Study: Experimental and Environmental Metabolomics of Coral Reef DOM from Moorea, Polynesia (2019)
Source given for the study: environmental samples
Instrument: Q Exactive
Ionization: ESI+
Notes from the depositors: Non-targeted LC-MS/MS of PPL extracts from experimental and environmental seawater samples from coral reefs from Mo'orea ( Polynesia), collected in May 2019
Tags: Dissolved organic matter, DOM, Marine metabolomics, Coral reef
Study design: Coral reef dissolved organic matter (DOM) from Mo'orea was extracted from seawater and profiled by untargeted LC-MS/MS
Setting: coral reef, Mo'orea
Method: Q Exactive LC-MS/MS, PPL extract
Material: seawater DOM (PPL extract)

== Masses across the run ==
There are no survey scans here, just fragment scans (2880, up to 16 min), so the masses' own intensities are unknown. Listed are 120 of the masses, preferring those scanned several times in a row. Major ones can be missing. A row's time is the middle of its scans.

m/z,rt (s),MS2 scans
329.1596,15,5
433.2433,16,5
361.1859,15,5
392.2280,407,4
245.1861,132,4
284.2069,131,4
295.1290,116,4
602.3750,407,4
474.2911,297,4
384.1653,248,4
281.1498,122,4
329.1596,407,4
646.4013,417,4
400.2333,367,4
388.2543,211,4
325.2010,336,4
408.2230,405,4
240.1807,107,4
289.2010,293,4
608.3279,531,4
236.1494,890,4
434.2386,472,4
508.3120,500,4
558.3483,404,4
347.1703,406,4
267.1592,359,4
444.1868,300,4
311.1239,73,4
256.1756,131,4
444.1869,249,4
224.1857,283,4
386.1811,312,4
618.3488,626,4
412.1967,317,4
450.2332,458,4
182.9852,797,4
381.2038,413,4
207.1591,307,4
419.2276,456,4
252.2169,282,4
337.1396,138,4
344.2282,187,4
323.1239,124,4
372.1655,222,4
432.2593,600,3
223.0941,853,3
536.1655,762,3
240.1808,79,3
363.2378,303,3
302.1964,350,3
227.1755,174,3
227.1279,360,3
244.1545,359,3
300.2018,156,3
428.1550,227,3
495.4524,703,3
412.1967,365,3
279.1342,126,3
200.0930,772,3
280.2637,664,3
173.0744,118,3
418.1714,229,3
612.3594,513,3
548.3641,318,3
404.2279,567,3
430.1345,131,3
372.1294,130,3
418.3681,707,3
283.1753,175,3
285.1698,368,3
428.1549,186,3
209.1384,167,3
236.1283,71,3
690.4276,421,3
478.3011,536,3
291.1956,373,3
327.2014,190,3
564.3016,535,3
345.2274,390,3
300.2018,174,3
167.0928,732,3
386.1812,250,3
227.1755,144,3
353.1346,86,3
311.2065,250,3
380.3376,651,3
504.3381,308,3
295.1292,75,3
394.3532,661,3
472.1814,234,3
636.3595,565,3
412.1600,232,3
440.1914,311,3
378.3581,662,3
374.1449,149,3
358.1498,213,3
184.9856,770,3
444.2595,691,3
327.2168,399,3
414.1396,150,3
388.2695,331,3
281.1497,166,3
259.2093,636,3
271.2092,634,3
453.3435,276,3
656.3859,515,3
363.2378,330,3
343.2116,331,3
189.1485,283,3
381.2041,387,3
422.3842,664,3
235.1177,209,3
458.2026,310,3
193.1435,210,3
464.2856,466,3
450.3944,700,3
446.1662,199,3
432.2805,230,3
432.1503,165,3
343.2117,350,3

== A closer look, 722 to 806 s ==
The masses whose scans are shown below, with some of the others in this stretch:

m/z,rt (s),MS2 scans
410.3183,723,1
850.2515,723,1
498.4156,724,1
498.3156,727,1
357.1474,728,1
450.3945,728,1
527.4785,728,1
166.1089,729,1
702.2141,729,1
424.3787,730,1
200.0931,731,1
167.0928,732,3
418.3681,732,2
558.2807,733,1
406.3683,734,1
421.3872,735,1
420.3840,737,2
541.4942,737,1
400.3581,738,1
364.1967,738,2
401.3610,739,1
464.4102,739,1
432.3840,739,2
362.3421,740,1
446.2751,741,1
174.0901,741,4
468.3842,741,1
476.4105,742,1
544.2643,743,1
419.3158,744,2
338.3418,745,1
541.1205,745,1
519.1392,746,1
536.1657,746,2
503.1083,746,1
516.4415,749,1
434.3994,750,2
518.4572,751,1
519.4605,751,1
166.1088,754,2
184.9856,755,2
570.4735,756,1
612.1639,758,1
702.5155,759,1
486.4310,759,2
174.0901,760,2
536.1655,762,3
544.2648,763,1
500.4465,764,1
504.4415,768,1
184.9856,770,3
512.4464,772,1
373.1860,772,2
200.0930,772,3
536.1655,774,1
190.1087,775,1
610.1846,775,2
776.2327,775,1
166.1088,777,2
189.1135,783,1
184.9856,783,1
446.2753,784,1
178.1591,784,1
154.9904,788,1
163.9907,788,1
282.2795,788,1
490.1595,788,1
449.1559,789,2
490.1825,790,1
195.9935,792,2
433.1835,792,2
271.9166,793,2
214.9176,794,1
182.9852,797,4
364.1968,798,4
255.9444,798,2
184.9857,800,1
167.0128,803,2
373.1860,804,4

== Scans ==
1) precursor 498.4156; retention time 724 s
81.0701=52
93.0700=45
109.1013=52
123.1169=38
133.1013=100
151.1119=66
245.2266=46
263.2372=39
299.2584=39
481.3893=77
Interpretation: Ion C29H56NO5+, likely [M+NH4]+ of C29H52O5; structure open. (p = 0.99).
Annotated peaks:
m/z 481.3893 C29H53O5+
m/z 299.2584 C18H35O3+
m/z 263.2372 C18H31O+
m/z 245.2266 C18H29+
m/z 151.1119 C10H15O+
m/z 133.1013 C10H13+
m/z 123.1169 C9H15+
m/z 109.1013 C8H13+
m/z 93.0700 C7H9+
m/z 81.0701 C6H9+

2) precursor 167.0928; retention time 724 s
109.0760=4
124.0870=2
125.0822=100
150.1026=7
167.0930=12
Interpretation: Ion C7H11N4O+, likely [M+H]+ of C7H10N4O; structure open. (p = 0.95). Class: Organonitrogen compounds.
Structure candidates for C7H10N4O [M+H]+, most likely first:
CC(=O)Nc1nc(C)nc(C)n1 (in silico) 0.06
CC(=O)Nc1nnc(C)c(C)n1 (in silico) 0.05
N-[6-(methylamino)pyrimidin-4-yl]acetamide, CNc1cc(NC(C)=O)ncn1 0.04
not listed 0.85
Annotated peaks:
m/z 167.0930 C7H11N4O+ (precursor)
m/z 125.0822 C5H9N4+

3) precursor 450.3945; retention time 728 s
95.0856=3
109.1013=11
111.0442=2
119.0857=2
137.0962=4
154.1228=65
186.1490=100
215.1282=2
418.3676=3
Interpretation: The ion is C28H52NO3+. (p = 1.00). Class: Fatty Acyls.
Annotated peaks:
m/z 186.1490 C10H20NO2+
m/z 154.1228 C9H16NO+
m/z 109.1013 C8H13+

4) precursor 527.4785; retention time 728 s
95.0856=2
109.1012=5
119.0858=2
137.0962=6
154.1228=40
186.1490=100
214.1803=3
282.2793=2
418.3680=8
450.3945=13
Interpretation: Best ion formula, uncertain: C31H63N2O4+. (p = 0.51).
Annotated peaks:
m/z 450.3945 C28H52NO3+
m/z 186.1490 C10H20NO2+
m/z 154.1228 C9H16NO+
m/z 137.0962 C9H13O+
m/z 109.1012 C8H13+

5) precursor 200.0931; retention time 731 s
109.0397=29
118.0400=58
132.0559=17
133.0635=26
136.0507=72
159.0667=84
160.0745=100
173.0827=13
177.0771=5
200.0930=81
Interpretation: The ion is C10H10N5+. (p = 0.93).
Annotated peaks:
m/z 200.0930 C10H10N5+ (precursor)
m/z 173.0827 C9H9N4+
m/z 160.0745 C8H8N4+•
m/z 159.0667 C8H7N4+
m/z 133.0635 C7H7N3+•
m/z 132.0559 C7H6N3+
m/z 118.0400 C6H4N3+

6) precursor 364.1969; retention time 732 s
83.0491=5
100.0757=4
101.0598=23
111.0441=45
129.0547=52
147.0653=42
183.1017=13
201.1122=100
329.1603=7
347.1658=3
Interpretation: Tentatively 6-[4-(5-carboxypentanoyloxy)butoxy]-6-oxohexanoic acid, O=C(O)CCCCC(=O)OCCCCOC(=O)CCCCC(=O)O or a related isomer (C16H26O8, [M+NH4]+). (p = 0.51). Class: Carboxylic acids and derivatives.
Structure candidates for C16H26O8 [M+NH4]+, most likely first:
6-[4-(5-carboxypentanoyloxy)butoxy]-6-oxohexanoic acid, O=C(O)CCCCC(=O)OCCCCOC(=O)CCCCC(=O)O 0.37
6-[3-(5-carboxypentanoyloxy)butoxy]-6-oxohexanoic acid, CC(CCOC(=O)CCCCC(=O)O)OC(=O)CCCCC(=O)O 0.15
not listed 0.48
Annotated peaks:
m/z 329.1603 C16H25O7+
m/z 201.1122 C10H17O4+
m/z 183.1017 C10H15O3+
m/z 147.0653 C6H11O4+
m/z 111.0441 C6H7O2+
m/z 101.0598 C5H9O2+
m/z 83.0491 C5H7O+

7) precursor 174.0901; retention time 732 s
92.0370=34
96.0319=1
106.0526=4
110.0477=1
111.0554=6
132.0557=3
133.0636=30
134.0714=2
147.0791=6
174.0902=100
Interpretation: Losses from the precursor: HCN to 147.0791. Fragments with one fitting formula: 134.0714 C7H8N3+, 132.0557 C7H6N3+.

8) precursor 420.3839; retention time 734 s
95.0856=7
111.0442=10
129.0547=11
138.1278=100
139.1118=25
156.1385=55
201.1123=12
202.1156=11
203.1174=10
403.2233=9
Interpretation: The ion is C27H50NO2+. (p = 0.97).
Annotated peaks:
m/z 156.1385 C9H18NO+
m/z 139.1118 C9H15O+
m/z 138.1278 C9H16N+
m/z 111.0442 C6H7O2+
m/z 95.0856 C7H11+

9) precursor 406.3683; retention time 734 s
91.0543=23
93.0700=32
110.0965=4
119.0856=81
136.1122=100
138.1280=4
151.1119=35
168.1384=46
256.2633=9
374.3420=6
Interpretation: The ion is C26H48NO2+. (p = 0.98).
Annotated peaks:
m/z 374.3420 C25H44NO+
m/z 256.2633 C16H34NO+
m/z 168.1384 C10H18NO+
m/z 151.1119 C10H15O+
m/z 138.1280 C9H16N+
m/z 136.1122 C9H14N+
m/z 119.0856 C9H11+
m/z 110.0965 C7H12N+
m/z 93.0700 C7H9+
m/z 91.0543 C7H7+

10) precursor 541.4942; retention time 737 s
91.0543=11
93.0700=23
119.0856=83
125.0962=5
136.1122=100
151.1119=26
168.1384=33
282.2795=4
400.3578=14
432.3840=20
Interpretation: Formula candidates: C32H65N2O4+ 0.60. Under C32H65N2O4+: fragment formulas: 282.2795 C18H36NO+, 168.1384 C10H18NO+, 151.1119 C10H15O+, 136.1122 C9H14N+, 125.0962 C8H13O+, 119.0856 C9H11+, 93.0700 C7H9+, 91.0543 C7H7+.

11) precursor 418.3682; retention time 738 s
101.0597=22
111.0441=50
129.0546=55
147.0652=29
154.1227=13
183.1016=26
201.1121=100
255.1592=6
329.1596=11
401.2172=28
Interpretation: The ion is C27H48NO2+. A better scan would help confirm this. Some main peaks are unassigned, so the spectrum may be mixed.

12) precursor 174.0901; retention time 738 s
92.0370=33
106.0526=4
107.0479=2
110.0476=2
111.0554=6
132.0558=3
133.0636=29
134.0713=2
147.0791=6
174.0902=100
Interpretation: Losses from the precursor: HCN to 147.0791. Fragments with one fitting formula: 134.0713 C7H8N3+, 132.0558 C7H6N3+.

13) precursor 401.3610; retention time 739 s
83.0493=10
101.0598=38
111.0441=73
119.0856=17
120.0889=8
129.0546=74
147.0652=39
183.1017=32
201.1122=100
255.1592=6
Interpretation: The ion is C27H46NO+. What was isolated is the M+1 isotope of that ion.

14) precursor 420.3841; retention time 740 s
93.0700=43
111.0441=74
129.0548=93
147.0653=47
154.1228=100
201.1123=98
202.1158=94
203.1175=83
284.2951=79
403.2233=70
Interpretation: The ion is C27H50NO2+. Some main peaks are unassigned, so the spectrum may be mixed.

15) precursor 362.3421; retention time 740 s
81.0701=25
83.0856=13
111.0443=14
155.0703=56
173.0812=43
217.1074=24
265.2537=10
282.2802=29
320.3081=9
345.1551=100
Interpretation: Best ion formula, uncertain: C24H44NO+. Some main peaks are unassigned, so the spectrum may be mixed.

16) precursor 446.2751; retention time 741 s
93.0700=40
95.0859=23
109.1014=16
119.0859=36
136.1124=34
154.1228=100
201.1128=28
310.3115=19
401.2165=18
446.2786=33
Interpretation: Best ion formula, uncertain: C22H40NO8+. A better scan would help confirm this. (p = 0.70).
Annotated peaks:
m/z 446.2786 C22H40NO8+ (precursor)
m/z 401.2165 C20H33O8+
m/z 201.1128 C10H17O4+
m/z 154.1228 C9H16NO+
m/z 119.0859 C9H11+
m/z 109.1014 C8H13+
m/z 95.0859 C7H11+
m/z 93.0700 C7H9+

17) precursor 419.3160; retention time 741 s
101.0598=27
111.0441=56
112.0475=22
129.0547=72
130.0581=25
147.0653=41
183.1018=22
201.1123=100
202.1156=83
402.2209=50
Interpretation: Ion C26H43O4+, likely [M+H]+ of C26H42O4; structure open. (p = 0.78). Class: Benzene and substituted derivatives. A better scan would help confirm this.
Structure candidates for C26H42O4 [M+H]+, most likely first:
Diisononyl phthalate, CC(C)CCCCCCOC(=O)c1ccccc1C(=O)OCCCCCCC(C)C 0.27
Octyl decyl phthalate, CCCCCCCCCCOC(=O)c1ccccc1C(=O)OCCCCCCCC 0.09
Bis(3,5,5-trimethylhexyl) phthalate, CC(CCOC(=O)c1ccccc1C(=O)OCCC(C)CC(C)(C)C)CC(C)(C)C 0.04
Dinonyl phthalate, CCCCCCCCCOC(=O)c1ccccc1C(=O)OCCCCCCCCC 0.03
not listed 0.57
Annotated peaks:
m/z 201.1123 C10H17O4+
m/z 183.1018 C10H15O3+
m/z 147.0653 C6H11O4+
m/z 111.0441 C6H7O2+
m/z 101.0598 C5H9O2+

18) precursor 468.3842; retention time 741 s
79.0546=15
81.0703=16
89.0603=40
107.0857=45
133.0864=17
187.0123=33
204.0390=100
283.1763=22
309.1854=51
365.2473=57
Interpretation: Best ion formula, uncertain: C31H50NO2+. A better scan would help confirm this.

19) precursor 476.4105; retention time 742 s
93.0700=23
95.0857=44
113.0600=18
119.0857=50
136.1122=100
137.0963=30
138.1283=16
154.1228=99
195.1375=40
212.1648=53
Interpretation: Best ion formula, uncertain: C30H54NO3+. (p = 0.84).
Annotated peaks:
m/z 212.1648 C12H22NO2+
m/z 195.1375 C12H19O2+
m/z 154.1228 C9H16NO+
m/z 138.1283 C9H16N+
m/z 137.0963 C9H13O+
m/z 136.1122 C9H14N+
m/z 119.0857 C9H11+
m/z 113.0600 C6H9O2+
m/z 95.0857 C7H11+
m/z 93.0700 C7H9+

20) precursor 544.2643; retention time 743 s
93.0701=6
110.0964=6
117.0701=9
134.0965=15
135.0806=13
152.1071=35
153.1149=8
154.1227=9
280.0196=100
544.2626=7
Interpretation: Fragments with one fitting formula: 154.1227 C9H16NO+, 152.1071 C9H14NO+, 135.0806 C9H11O+, 134.0965 C9H12N+, 117.0701 C9H9+, 110.0964 C7H12N+, 93.0701 C7H9+.

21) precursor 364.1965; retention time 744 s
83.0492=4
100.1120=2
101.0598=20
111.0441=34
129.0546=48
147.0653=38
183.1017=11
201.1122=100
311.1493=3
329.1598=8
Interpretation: Tentatively 6-[4-(5-carboxypentanoyloxy)butoxy]-6-oxohexanoic acid, O=C(O)CCCCC(=O)OCCCCOC(=O)CCCCC(=O)O or a related isomer (C16H26O8, [M+NH4]+). (p = 0.51). Class: Carboxylic acids and derivatives.
Structure candidates for C16H26O8 [M+NH4]+, most likely first:
6-[4-(5-carboxypentanoyloxy)butoxy]-6-oxohexanoic acid, O=C(O)CCCCC(=O)OCCCCOC(=O)CCCCC(=O)O 0.37
6-[3-(5-carboxypentanoyloxy)butoxy]-6-oxohexanoic acid, CC(CCOC(=O)CCCCC(=O)O)OC(=O)CCCCC(=O)O 0.15
not listed 0.48
Annotated peaks:
m/z 329.1598 C16H25O7+
m/z 201.1122 C10H17O4+
m/z 183.1017 C10H15O3+
m/z 147.0653 C6H11O4+
m/z 111.0441 C6H7O2+
m/z 101.0598 C5H9O2+

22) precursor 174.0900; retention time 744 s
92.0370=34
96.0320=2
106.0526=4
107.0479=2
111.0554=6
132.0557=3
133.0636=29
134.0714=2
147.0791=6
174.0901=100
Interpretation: Losses from the precursor: HCN to 147.0791. Fragments with one fitting formula: 134.0714 C7H8N3+, 132.0557 C7H6N3+.

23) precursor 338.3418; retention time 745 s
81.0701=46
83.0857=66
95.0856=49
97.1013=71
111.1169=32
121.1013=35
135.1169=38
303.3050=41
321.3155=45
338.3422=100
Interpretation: Ion C22H44NO+, likely [M+H]+ of C22H43NO; structure open. (p = 0.98). Class: Fatty Acyls.
Annotated peaks:
m/z 338.3422 C22H44NO+ (precursor)
m/z 321.3155 C22H41O+
m/z 303.3050 C22H39+
m/z 135.1169 C10H15+
m/z 121.1013 C9H13+
m/z 111.1169 C8H15+
m/z 97.1013 C7H13+
m/z 95.0856 C7H11+
m/z 83.0857 C6H11+
m/z 81.0701 C6H9+

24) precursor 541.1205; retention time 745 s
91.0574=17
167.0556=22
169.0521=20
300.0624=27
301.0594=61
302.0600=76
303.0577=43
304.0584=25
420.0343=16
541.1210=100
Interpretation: Unassigned.

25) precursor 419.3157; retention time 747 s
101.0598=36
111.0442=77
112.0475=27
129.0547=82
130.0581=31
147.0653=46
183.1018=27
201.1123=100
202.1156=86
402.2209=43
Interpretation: Best ion formula, uncertain: C26H43O4+. (p = 0.88). Class: Benzene and substituted derivatives. A better scan would help confirm this.
Annotated peaks:
m/z 201.1123 C10H17O4+
m/z 183.1018 C10H15O3+
m/z 147.0653 C6H11O4+
m/z 111.0442 C6H7O2+
m/z 101.0598 C5H9O2+

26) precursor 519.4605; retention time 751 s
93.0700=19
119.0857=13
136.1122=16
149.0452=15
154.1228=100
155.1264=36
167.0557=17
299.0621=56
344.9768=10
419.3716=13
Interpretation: The ion is C33H60NO3+. What was isolated is the M+1 isotope of that ion.

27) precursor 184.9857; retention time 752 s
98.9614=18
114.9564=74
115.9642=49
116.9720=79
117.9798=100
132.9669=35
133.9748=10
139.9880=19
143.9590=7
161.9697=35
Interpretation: Likely inorganic or metal-containing ion. (p = 0.80)

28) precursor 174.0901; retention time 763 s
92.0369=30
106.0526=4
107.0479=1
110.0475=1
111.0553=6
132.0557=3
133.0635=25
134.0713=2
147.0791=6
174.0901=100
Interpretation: Losses from the precursor: HCN to 147.0791. Fragments with one fitting formula: 134.0713 C7H8N3+, 132.0557 C7H6N3+.

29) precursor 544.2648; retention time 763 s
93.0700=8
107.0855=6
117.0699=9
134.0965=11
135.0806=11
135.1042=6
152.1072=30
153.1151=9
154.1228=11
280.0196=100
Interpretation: Fragments with one fitting formula: 154.1228 C9H16NO+, 152.1072 C9H14NO+, 135.0806 C9H11O+, 134.0965 C9H12N+, 117.0699 C9H9+, 107.0855 C8H11+, 93.0700 C7H9+. Formula candidates: C30H43NO4PS+ 0.09.

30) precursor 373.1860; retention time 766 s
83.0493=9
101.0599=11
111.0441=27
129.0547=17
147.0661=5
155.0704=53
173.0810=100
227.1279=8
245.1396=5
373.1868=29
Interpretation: Ion C18H29O8+, likely [M+H]+ of C18H28O8; structure open. (p = 0.87).
Structure candidates for C18H28O8 [M+H]+, most likely first:
O=C1CCCCC(=O)OCCOC(=O)CCCCC(=O)OCCCCO1 (in silico) 0.12
O=C1CCCCC(=O)OCCCCOC(=O)CCC(=O)OCCCCO1 (in silico) 0.03
not listed 0.85
Annotated peaks:
m/z 373.1868 C18H29O8+ (precursor)
m/z 227.1279 C12H19O4+
m/z 173.0810 C8H13O4+
m/z 155.0704 C8H11O3+
m/z 147.0661 C6H11O4+
m/z 111.0441 C6H7O2+
m/z 101.0599 C5H9O2+
m/z 83.0493 C5H7O+

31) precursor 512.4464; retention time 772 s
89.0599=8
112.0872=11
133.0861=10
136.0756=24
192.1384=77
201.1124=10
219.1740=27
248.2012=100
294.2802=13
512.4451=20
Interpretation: Formula candidates: C34H58NO2+ 0.84. The first would be C34H57NO2 as [M+H]+. Under C34H58NO2+: assigned ions: 294.2802 C19H36NO+, 248.2012 C16H26NO+, 219.1740 C15H23O+, 192.1384 C12H18NO+, 136.0756 C8H10NO+.

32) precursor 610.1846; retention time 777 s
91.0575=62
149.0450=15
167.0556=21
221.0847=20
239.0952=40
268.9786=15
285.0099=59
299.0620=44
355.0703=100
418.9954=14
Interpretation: Likely siloxane background ion. (p = 0.95)

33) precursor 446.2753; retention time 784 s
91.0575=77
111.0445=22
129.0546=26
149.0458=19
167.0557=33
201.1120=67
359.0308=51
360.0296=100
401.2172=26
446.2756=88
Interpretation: Best ion formula, uncertain: C22H40NO8+. A better scan would help confirm this.

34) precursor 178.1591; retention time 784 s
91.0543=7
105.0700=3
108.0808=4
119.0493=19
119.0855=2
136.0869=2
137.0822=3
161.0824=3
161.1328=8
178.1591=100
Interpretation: Ion C12H20N+, likely [M+H]+ of C12H19N; structure open.

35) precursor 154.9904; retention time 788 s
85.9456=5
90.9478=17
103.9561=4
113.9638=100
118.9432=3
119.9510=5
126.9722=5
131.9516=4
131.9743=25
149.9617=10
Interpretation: Likely inorganic or metal-containing ion. (p = 0.80)

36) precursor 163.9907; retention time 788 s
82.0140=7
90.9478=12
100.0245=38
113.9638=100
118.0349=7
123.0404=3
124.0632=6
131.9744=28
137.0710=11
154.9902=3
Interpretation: Likely iron adduct ion: FeC5H6N3+. (p = 0.90)

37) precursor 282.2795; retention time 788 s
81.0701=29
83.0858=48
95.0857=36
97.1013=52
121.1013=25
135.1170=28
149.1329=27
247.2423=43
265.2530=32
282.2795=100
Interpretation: A weak lead: FA 18:1 amide, C18H35NO, [M+H]+. (p = 0.63).
Annotated peaks:
m/z 282.2795 C18H36NO+ (precursor)
m/z 265.2530 C18H33O+
m/z 247.2423 C18H31+
m/z 149.1329 C11H17+
m/z 135.1170 C10H15+
m/z 121.1013 C9H13+
m/z 97.1013 C7H13+
m/z 95.0857 C7H11+
m/z 83.0858 C6H11+
m/z 81.0701 C6H9+

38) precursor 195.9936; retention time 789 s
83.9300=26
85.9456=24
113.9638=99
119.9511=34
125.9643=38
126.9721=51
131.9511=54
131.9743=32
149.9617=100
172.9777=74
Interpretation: Likely inorganic or metal-containing ion. (p = 0.80)

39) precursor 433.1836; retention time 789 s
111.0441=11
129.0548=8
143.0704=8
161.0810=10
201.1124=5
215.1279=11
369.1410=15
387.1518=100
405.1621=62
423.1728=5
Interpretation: Fragments with one fitting formula: 161.0810 C7H13O4+, 143.0704 C7H11O3+, 111.0441 C6H7O2+.

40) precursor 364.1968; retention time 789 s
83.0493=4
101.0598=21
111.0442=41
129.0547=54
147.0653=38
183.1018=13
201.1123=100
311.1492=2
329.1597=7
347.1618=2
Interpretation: Tentatively 6-[4-(5-carboxypentanoyloxy)butoxy]-6-oxohexanoic acid, O=C(O)CCCCC(=O)OCCCCOC(=O)CCCCC(=O)O or a related isomer (C16H26O8, [M+NH4]+). (p = 0.51). Class: Carboxylic acids and derivatives.
Structure candidates for C16H26O8 [M+NH4]+, most likely first:
6-[4-(5-carboxypentanoyloxy)butoxy]-6-oxohexanoic acid, O=C(O)CCCCC(=O)OCCCCOC(=O)CCCCC(=O)O 0.37
6-[3-(5-carboxypentanoyloxy)butoxy]-6-oxohexanoic acid, CC(CCOC(=O)CCCCC(=O)O)OC(=O)CCCCC(=O)O 0.15
not listed 0.48
Annotated peaks:
m/z 329.1597 C16H25O7+
m/z 201.1123 C10H17O4+
m/z 183.1018 C10H15O3+
m/z 147.0653 C6H11O4+
m/z 111.0442 C6H7O2+
m/z 101.0598 C5H9O2+
m/z 83.0493 C5H7O+

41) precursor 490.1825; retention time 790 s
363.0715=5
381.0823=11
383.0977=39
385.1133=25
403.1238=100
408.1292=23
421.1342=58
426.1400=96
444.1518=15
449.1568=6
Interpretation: Likely metal adduct ion. (p = 0.61)

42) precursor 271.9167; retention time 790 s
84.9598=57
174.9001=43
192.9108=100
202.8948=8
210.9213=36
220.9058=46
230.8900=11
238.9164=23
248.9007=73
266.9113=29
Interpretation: Likely inorganic or metal-containing ion. (p = 0.80)

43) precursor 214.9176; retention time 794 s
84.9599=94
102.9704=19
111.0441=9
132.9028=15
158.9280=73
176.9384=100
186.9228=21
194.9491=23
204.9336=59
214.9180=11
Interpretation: Likely inorganic or metal-containing ion. (p = 0.80)

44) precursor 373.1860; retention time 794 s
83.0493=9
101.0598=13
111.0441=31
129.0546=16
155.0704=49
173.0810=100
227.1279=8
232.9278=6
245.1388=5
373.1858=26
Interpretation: Ion C18H29O8+, likely [M+H]+ of C18H28O8; structure open. (p = 0.87).
Structure candidates for C18H28O8 [M+H]+, most likely first:
O=C1CCCCC(=O)OCCOC(=O)CCCCC(=O)OCCCCO1 (in silico) 0.12
O=C1CCCCC(=O)OCCCCOC(=O)CCC(=O)OCCCCO1 (in silico) 0.03
not listed 0.85
Annotated peaks:
m/z 373.1858 C18H29O8+ (precursor)
m/z 245.1388 C12H21O5+
m/z 227.1279 C12H19O4+
m/z 173.0810 C8H13O4+
m/z 155.0704 C8H11O3+
m/z 111.0441 C6H7O2+
m/z 101.0598 C5H9O2+
m/z 83.0493 C5H7O+

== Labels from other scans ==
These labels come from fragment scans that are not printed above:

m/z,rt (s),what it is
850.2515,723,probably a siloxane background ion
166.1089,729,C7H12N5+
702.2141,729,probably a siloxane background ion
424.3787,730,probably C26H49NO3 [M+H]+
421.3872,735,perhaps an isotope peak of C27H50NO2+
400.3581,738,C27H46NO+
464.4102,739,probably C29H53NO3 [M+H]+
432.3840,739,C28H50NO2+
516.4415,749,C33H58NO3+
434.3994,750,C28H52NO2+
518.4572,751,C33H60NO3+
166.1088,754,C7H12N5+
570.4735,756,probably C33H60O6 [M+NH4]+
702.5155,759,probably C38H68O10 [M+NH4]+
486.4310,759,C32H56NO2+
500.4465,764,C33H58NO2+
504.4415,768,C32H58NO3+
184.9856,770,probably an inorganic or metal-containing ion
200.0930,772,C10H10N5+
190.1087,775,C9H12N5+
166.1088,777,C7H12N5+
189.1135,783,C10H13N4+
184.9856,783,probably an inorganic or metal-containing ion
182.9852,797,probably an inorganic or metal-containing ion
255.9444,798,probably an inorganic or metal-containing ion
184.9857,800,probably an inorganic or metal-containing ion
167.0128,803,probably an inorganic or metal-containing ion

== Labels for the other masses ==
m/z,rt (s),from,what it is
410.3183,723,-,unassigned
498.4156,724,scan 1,probably C29H52O5 [M+NH4]+
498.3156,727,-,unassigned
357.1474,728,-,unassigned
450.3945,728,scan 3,C28H52NO3+
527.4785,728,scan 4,tentatively C31H63N2O4+
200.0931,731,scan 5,C10H10N5+
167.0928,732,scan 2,probably C7H10N4O [M+H]+
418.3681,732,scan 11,probably C27H48NO2+ (the spectrum may be mixed)
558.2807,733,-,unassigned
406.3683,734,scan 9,C26H48NO2+
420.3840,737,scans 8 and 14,C27H50NO2+
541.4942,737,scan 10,unassigned
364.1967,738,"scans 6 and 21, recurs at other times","tentatively 6-[4-(5-carboxypentanoyloxy)butoxy]-6-oxohexanoic acid or an isomer, C16H26O8 [M+NH4]+, usually a lab contaminant (perhaps background, or a peak's tail)"
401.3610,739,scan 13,perhaps an isotope peak of C27H46NO+
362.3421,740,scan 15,tentatively C24H44NO+ (the spectrum may be mixed)
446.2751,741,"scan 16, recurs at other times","tentatively C22H40NO8+ (perhaps background, or a peak's tail)"
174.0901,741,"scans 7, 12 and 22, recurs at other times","unassigned (perhaps background, or a peak's tail)"
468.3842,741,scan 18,tentatively C31H50NO2+
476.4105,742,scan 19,tentatively C30H54NO3+
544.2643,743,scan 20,unassigned
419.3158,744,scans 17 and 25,probably C26H42O4 [M+H]+
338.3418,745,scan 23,probably C22H43NO [M+H]+
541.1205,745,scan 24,unassigned
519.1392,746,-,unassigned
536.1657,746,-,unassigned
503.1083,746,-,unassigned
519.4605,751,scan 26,perhaps an isotope peak of C33H60NO3+
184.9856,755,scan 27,probably an inorganic or metal-containing ion
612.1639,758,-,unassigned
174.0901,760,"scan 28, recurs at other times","unassigned (perhaps background, or a peak's tail)"
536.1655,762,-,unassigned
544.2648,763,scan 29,unassigned
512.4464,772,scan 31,unassigned
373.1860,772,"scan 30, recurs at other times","probably C18H28O8 [M+H]+ (perhaps background, or a peak's tail)"
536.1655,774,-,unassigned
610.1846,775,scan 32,probably a siloxane background ion
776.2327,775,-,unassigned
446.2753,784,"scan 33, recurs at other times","tentatively C22H40NO8+ (perhaps background, or a peak's tail)"
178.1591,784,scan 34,probably C12H19N [M+H]+
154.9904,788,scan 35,probably an inorganic or metal-containing ion
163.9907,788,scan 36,probably an iron adduct ion
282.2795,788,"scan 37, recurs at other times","tentatively FA 18:1 amide, C18H35NO [M+H]+, usually a lab contaminant (perhaps background, or a peak's tail)"
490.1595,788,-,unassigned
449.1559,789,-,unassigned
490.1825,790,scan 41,probably a metal adduct ion
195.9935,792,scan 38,probably an inorganic or metal-containing ion
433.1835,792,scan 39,unassigned
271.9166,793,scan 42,probably an inorganic or metal-containing ion
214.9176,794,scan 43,probably an inorganic or metal-containing ion
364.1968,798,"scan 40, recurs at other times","tentatively 6-[4-(5-carboxypentanoyloxy)butoxy]-6-oxohexanoic acid or an isomer, C16H26O8 [M+NH4]+, usually a lab contaminant (perhaps background, or a peak's tail)"
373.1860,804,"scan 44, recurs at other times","probably C18H28O8 [M+H]+ (perhaps background, or a peak's tail)"